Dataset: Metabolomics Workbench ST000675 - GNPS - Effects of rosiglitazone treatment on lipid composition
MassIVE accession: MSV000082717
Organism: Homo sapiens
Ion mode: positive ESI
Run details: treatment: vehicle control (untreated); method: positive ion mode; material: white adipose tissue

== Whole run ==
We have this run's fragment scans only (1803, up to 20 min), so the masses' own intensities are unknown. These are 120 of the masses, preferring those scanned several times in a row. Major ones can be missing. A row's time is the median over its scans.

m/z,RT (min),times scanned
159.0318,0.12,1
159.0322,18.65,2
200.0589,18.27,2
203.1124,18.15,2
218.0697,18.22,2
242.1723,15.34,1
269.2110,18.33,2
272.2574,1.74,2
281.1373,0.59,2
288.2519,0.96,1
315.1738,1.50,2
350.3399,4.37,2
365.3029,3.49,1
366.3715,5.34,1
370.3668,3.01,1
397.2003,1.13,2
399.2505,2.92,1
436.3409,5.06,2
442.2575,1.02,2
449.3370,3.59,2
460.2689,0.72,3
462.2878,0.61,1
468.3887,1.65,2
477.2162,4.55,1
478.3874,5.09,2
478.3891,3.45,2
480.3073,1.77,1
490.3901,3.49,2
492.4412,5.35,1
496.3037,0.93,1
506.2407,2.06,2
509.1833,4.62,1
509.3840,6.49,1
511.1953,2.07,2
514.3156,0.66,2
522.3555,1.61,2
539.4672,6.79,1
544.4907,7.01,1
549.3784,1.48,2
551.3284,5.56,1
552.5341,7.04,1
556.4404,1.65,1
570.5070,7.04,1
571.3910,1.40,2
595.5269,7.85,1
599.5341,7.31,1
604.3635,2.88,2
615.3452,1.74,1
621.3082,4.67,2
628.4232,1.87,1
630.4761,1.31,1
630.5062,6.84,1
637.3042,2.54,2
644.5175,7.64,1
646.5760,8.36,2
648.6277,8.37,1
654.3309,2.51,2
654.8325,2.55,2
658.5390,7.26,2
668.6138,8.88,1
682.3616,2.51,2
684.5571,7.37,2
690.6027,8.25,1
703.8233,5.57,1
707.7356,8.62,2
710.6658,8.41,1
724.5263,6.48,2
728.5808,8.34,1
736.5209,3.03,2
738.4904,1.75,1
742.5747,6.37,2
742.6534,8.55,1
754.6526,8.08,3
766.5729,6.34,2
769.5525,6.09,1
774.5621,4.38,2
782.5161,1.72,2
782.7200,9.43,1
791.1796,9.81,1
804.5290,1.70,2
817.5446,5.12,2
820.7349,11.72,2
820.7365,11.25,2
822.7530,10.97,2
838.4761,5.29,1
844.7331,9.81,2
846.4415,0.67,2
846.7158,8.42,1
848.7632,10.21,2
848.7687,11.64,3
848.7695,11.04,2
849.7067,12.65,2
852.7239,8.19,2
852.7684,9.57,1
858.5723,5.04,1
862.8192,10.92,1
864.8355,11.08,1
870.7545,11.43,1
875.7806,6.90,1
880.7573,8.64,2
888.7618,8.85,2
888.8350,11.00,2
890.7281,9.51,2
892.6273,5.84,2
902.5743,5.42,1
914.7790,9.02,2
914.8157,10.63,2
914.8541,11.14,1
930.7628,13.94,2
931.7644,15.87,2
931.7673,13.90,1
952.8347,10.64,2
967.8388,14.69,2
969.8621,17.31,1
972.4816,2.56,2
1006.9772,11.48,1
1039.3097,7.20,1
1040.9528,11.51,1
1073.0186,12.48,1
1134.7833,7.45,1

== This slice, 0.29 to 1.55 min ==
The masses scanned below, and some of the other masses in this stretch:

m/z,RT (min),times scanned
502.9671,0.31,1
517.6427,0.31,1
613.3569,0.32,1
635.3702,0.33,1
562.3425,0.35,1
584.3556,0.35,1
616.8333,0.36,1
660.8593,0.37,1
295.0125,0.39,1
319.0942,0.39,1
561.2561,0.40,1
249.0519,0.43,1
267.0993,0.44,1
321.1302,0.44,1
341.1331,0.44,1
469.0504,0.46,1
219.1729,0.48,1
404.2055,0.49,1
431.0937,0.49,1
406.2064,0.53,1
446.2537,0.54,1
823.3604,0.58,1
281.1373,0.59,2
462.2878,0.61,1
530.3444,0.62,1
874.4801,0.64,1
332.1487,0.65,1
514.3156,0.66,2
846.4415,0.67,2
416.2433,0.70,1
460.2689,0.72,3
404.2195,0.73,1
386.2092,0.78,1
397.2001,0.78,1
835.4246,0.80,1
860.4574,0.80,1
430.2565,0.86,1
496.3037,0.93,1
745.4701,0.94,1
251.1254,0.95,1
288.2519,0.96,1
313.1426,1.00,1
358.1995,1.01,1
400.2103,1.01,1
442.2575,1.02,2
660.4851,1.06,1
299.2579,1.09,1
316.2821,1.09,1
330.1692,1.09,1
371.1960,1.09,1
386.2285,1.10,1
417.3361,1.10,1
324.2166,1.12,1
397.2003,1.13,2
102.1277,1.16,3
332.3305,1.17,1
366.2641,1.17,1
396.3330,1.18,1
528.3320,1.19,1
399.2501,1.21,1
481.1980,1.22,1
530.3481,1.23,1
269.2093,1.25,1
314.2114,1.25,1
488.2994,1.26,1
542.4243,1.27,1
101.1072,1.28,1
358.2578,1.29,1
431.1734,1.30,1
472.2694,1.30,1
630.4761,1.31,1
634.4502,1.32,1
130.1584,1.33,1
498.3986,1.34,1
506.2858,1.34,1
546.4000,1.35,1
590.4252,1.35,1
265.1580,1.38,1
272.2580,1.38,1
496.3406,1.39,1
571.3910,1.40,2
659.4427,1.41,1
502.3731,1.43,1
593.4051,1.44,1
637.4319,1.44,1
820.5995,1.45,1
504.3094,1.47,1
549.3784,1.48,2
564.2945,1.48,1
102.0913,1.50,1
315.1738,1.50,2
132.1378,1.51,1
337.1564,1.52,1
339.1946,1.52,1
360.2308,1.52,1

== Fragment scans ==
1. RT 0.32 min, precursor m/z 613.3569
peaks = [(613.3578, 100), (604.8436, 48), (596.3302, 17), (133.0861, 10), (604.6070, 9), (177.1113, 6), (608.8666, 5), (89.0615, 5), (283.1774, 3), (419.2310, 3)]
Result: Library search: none. No formula scored well. Mass differences fit NH3 to 596.3302.

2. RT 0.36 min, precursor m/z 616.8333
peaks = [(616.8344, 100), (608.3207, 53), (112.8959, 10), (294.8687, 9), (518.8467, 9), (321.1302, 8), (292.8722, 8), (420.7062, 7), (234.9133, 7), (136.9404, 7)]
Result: Likely inorganic or metal-containing ion. Estimated probability 0.65.

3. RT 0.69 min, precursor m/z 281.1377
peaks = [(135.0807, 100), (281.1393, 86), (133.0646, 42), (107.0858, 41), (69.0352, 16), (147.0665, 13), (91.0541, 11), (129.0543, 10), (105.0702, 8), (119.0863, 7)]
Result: Composition C15H21O5+; not identified further. Estimated probability 0.99.
Peak formulas, by exact mass:
281.1393 C15H21O5+ (precursor)
135.0807 C9H11O+
133.0646 C9H9O+
129.0543 C6H9O3+
119.0863 C9H11+
107.0858 C8H11+
105.0702 C8H9+
91.0541 C7H7+

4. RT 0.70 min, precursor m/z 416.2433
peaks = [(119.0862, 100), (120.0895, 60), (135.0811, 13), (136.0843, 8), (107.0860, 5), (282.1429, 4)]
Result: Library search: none. No formula scored well. Low-mass fragments fit 135.0811 C9H11O+, 119.0862 C9H11+.

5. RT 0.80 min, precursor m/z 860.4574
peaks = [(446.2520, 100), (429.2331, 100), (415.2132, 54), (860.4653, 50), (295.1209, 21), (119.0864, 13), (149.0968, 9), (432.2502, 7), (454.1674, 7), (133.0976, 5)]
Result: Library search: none. No formula scored well. Low-mass fragments fit 149.0968 C10H13O+, 119.0864 C9H11+.

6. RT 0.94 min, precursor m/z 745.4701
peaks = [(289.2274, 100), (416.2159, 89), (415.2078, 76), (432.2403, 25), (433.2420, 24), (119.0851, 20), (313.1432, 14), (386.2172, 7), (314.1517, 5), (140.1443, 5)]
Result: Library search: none. No formula scored well. Low-mass fragments fit 140.1443 C9H18N+, 119.0851 C9H11+.

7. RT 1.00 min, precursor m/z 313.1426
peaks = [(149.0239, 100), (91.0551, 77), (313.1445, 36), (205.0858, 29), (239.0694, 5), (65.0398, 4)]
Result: Composition C19H21O4+; not identified further. Estimated probability 1.00. Likely class: Benzene and substituted derivatives.
Peak formulas, by exact mass:
313.1445 C19H21O4+ (precursor)
239.0694 C15H11O3+ (C4H10O lost)
205.0858 C12H13O3+
149.0239 C8H5O3+
91.0551 C7H7+

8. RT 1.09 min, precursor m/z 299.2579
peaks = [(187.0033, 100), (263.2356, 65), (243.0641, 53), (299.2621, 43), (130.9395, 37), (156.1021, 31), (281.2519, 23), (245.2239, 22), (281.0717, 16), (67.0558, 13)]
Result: Composition C18H35O3+; not identified further. This scan alone may not settle the call.

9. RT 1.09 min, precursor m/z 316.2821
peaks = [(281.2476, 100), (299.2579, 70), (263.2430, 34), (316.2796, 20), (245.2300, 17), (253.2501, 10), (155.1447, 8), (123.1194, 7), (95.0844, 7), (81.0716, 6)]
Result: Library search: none. No formula scored well. Mass differences fit NH3 to 299.2579.

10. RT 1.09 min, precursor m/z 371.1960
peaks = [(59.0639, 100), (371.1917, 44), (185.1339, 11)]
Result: Composition C21H27N2O4+; not identified further. Another ion of the same compound would help confirm this.

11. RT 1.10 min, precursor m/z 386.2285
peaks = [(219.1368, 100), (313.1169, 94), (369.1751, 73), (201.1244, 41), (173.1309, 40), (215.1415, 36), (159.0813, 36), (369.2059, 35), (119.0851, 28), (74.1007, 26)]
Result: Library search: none. No formula scored well. Low-mass fragments fit 119.0851 C9H11+.

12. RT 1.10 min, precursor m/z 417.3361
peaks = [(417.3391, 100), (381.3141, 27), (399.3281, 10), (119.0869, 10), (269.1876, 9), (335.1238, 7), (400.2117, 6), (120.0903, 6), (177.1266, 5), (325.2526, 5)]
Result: Ion C27H45O3+, likely [M+H]+ of C27H44O3; structure open.

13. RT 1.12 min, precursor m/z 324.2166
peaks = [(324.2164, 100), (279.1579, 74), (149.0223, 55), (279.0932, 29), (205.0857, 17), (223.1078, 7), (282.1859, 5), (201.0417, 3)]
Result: Composition C18H30NO4+; not identified further. This scan alone may not settle the call.

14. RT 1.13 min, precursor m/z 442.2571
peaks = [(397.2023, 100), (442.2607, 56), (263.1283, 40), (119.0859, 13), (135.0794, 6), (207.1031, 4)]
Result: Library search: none. No formula scored well. Mass differences fit C2H7N to 397.2023. Low-mass fragments fit 119.0859 C9H11+.

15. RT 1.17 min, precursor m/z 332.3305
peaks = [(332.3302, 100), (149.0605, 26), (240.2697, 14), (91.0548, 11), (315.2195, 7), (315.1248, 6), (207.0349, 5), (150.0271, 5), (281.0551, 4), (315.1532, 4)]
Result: Ion formula probably C23H42N+. This scan alone may not settle the call.

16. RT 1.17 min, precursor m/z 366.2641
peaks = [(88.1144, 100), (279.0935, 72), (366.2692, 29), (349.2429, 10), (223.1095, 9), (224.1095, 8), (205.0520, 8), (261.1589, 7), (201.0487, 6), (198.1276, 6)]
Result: Ion formula probably C21H36NO4+. This scan alone may not settle the call. Much of the strong signal is not assigned to this ion.

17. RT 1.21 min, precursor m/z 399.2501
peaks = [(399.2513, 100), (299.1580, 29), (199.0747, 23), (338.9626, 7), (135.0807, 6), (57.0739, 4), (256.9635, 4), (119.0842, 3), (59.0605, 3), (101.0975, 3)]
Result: Composition C18H40O7P+; not identified further. This scan alone may not settle the call.

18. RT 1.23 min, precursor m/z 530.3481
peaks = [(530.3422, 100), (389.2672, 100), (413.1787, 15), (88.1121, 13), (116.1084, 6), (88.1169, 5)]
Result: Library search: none. Tentative formulas, best first: C31H48NO6+ 0.13. Low-mass fragments fit 88.1121 C5H14N+.

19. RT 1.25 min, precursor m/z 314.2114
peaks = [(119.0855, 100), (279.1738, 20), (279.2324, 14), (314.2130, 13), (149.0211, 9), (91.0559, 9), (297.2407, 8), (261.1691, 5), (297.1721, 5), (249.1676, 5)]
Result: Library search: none. Tentative formulas, best first: C20H28NO2+ 0.79. If right, neutral C20H27NO2, [M+H]+. Under C20H28NO2+: assigned ions: 279.1738 C20H23O+, 119.0855 C9H11+.

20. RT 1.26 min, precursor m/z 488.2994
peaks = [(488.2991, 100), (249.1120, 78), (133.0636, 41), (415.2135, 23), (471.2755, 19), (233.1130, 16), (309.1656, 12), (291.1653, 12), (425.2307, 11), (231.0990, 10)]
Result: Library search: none. No formula scored well. Mass differences fit NH3 to 471.2755.

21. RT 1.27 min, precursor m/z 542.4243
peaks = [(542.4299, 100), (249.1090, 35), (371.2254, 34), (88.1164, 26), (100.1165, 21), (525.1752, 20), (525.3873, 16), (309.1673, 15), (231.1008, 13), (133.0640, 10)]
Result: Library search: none. No formula scored well.

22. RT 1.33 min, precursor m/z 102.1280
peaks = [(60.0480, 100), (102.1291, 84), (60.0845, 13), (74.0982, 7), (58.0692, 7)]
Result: Ion formula probably C6H16N+.

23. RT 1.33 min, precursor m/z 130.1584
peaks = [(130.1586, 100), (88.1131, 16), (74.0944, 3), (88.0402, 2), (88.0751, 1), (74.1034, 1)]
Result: Composition C8H20N+; not identified further. Estimated probability 0.92. Likely class: Organonitrogen compounds.
Peak formulas, by exact mass:
130.1586 C8H20N+ (precursor)
88.1131 C5H14N+ (C3H6 lost)

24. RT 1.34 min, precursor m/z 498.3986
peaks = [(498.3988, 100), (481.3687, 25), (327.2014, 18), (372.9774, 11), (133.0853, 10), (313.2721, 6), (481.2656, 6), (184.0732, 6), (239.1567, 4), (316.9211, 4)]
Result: Ion formula probably C25H56NO8+. The call may need more than this one scan.

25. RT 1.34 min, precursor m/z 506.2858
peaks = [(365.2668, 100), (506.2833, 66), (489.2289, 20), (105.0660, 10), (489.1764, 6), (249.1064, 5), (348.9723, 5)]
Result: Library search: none. Tentative formulas, best first: C27H44N3O2S2+ 0.08. Mass differences fit C2H8NO4P to 365.2668. Low-mass fragments fit 105.0660 C3H9N2O2+.

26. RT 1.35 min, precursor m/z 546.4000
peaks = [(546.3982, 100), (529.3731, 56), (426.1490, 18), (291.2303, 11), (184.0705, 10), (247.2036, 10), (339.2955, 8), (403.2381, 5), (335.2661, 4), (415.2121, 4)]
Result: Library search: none. No formula scored well. Mass differences fit NH3 to 529.3731.

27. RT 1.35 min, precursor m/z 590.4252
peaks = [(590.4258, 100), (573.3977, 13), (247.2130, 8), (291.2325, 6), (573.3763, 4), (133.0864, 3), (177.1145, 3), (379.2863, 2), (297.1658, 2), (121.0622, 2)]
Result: Ion formula probably C31H60NO9+. This scan alone may not settle the call. Estimated probability 0.90.
Peak formulas, by exact mass:
590.4258 C31H60NO9+ (precursor)
573.3977 C31H57O9+ (NH3 lost)
297.1658 C23H21+
291.2325 C19H31O2+

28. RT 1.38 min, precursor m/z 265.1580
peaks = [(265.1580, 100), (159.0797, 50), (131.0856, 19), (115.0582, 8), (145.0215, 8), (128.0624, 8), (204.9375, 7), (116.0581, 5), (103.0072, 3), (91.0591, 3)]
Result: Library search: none. Tentative formulas, best first: C19H21O+ 0.95. Under C19H21O+: fragment formulas: 159.0797 C11H11O+, 131.0856 C10H11+.

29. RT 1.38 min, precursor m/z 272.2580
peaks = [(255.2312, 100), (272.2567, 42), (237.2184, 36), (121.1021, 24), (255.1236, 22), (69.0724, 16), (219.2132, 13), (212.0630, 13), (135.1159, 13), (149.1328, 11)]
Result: Composition C16H34NO2+; not identified further. Estimated probability 0.98.
Peak formulas, by exact mass:
272.2567 C16H34NO2+ (precursor)
255.2312 C16H31O2+ (NH3 lost)
149.1328 C11H17+
121.1021 C9H13+

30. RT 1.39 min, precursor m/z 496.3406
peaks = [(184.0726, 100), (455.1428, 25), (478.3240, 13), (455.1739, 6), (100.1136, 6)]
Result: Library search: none. Tentative formulas, best first: C31H46NO4+ 0.18.

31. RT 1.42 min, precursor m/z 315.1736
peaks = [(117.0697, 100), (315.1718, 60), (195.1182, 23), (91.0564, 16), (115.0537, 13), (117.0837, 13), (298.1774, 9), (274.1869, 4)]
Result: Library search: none. No formula scored well. Low-mass fragments fit 117.0697 C9H9+, 115.0537 C9H7+.

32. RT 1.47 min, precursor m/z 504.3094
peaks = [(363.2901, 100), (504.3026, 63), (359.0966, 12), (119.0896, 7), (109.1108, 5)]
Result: [M+H]+ of LPE 20:3, C25H46NO7P (rule-based lipid annotation). Double-bond position and branching are not determined.
Peak formulas, by exact mass:
363.2901 C23H39O3+

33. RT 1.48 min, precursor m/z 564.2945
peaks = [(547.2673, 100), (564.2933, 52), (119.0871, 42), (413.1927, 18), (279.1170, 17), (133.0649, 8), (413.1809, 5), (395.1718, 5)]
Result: Ion formula probably C33H42NO7+. Estimated probability 0.57.
Peak formulas, by exact mass:
564.2933 C33H42NO7+ (precursor)
547.2673 C33H39O7+ (NH3 lost)
279.1170 C22H15+
133.0649 C9H9O+

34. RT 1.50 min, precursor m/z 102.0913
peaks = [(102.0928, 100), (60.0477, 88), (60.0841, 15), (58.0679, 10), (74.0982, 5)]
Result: Ion formula probably C5H12NO+.

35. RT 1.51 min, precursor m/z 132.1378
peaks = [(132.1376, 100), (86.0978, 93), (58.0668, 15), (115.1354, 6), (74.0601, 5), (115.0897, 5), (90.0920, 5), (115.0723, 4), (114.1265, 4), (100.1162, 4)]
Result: Ion formula probably C7H18NO+. The call may need more than this one scan.

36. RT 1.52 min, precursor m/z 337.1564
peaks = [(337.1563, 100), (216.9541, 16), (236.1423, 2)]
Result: Ion formula probably C23H22NaO+. Another ion of the same compound would help confirm this.

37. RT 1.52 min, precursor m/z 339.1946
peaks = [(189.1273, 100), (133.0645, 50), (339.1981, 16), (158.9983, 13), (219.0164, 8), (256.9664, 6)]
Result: Composition C22H27O3+; not identified further. Estimated probability 0.99.
Peak formulas, by exact mass:
339.1981 C22H27O3+ (precursor)
189.1273 C13H17O+
133.0645 C9H9O+

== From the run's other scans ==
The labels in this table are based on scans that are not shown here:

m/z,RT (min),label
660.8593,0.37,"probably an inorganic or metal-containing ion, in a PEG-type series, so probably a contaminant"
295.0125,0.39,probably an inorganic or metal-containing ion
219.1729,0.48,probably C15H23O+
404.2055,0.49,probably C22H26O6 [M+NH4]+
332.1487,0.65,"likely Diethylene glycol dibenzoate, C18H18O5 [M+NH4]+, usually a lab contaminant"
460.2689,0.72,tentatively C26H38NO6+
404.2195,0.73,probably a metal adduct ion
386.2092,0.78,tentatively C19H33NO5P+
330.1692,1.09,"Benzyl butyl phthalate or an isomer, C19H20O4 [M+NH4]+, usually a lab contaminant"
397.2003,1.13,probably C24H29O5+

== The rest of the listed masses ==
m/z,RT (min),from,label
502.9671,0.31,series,"likely an ethoxylated polymer, in a series 44.026 Da apart in neutral mass"
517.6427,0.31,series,"likely an ethoxylated polymer, in a series 44.026 Da apart in neutral mass"
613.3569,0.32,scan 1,no label
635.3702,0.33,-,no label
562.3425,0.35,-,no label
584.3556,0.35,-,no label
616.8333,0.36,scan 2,"probably an inorganic or metal-containing ion, in a PEG-type series, so probably a contaminant"
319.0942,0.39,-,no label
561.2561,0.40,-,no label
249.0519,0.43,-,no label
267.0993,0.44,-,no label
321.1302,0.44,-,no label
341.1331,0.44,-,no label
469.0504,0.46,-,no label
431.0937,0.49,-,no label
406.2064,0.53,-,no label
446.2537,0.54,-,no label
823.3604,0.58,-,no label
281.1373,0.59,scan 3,C15H21O5+
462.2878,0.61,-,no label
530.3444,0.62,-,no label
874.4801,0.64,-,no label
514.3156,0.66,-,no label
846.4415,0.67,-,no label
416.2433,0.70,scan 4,no label
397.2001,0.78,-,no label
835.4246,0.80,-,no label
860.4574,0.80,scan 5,no label
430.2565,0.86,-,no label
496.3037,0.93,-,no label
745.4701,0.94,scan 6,no label
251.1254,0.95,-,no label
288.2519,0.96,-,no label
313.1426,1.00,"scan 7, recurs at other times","C19H21O4+ (perhaps background, or a peak's tail)"
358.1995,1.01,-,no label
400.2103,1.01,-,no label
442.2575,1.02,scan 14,no label
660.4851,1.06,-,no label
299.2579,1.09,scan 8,probably C18H35O3+
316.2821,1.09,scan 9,no label
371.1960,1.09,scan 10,probably C21H27N2O4+
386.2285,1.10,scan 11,no label
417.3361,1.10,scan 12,probably C27H44O3 [M+H]+
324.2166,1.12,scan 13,probably C18H30NO4+
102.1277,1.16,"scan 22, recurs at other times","tentatively C6H16N+ (perhaps background, or a peak's tail)"
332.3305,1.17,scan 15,tentatively C23H42N+
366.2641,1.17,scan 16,tentatively C21H36NO4+ (the spectrum may be mixed)
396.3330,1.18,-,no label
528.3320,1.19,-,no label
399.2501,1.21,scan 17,probably C18H40O7P+
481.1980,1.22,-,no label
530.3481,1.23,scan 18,no label
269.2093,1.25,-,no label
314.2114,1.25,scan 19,no label
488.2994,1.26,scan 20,no label
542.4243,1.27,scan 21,no label
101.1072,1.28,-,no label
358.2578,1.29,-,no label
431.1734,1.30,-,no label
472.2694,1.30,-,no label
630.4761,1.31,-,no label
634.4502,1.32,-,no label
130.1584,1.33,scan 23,C8H20N+
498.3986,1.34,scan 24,tentatively C25H56NO8+
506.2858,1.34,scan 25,no label
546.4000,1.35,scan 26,no label
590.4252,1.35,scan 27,tentatively C31H60NO9+
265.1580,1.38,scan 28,no label
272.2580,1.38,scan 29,C16H34NO2+
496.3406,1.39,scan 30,no label
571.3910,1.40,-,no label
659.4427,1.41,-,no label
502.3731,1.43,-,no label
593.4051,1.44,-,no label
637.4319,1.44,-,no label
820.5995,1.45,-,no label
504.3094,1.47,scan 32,"LPE 20:3, C25H46NO7P [M+H]+"
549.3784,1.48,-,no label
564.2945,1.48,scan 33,tentatively C33H42NO7+
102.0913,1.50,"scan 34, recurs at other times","tentatively C5H12NO+ (perhaps background, or a peak's tail)"
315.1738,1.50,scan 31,no label
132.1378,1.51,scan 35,tentatively C7H18NO+
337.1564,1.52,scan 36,tentatively C23H22NaO+
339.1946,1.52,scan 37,C22H27O3+
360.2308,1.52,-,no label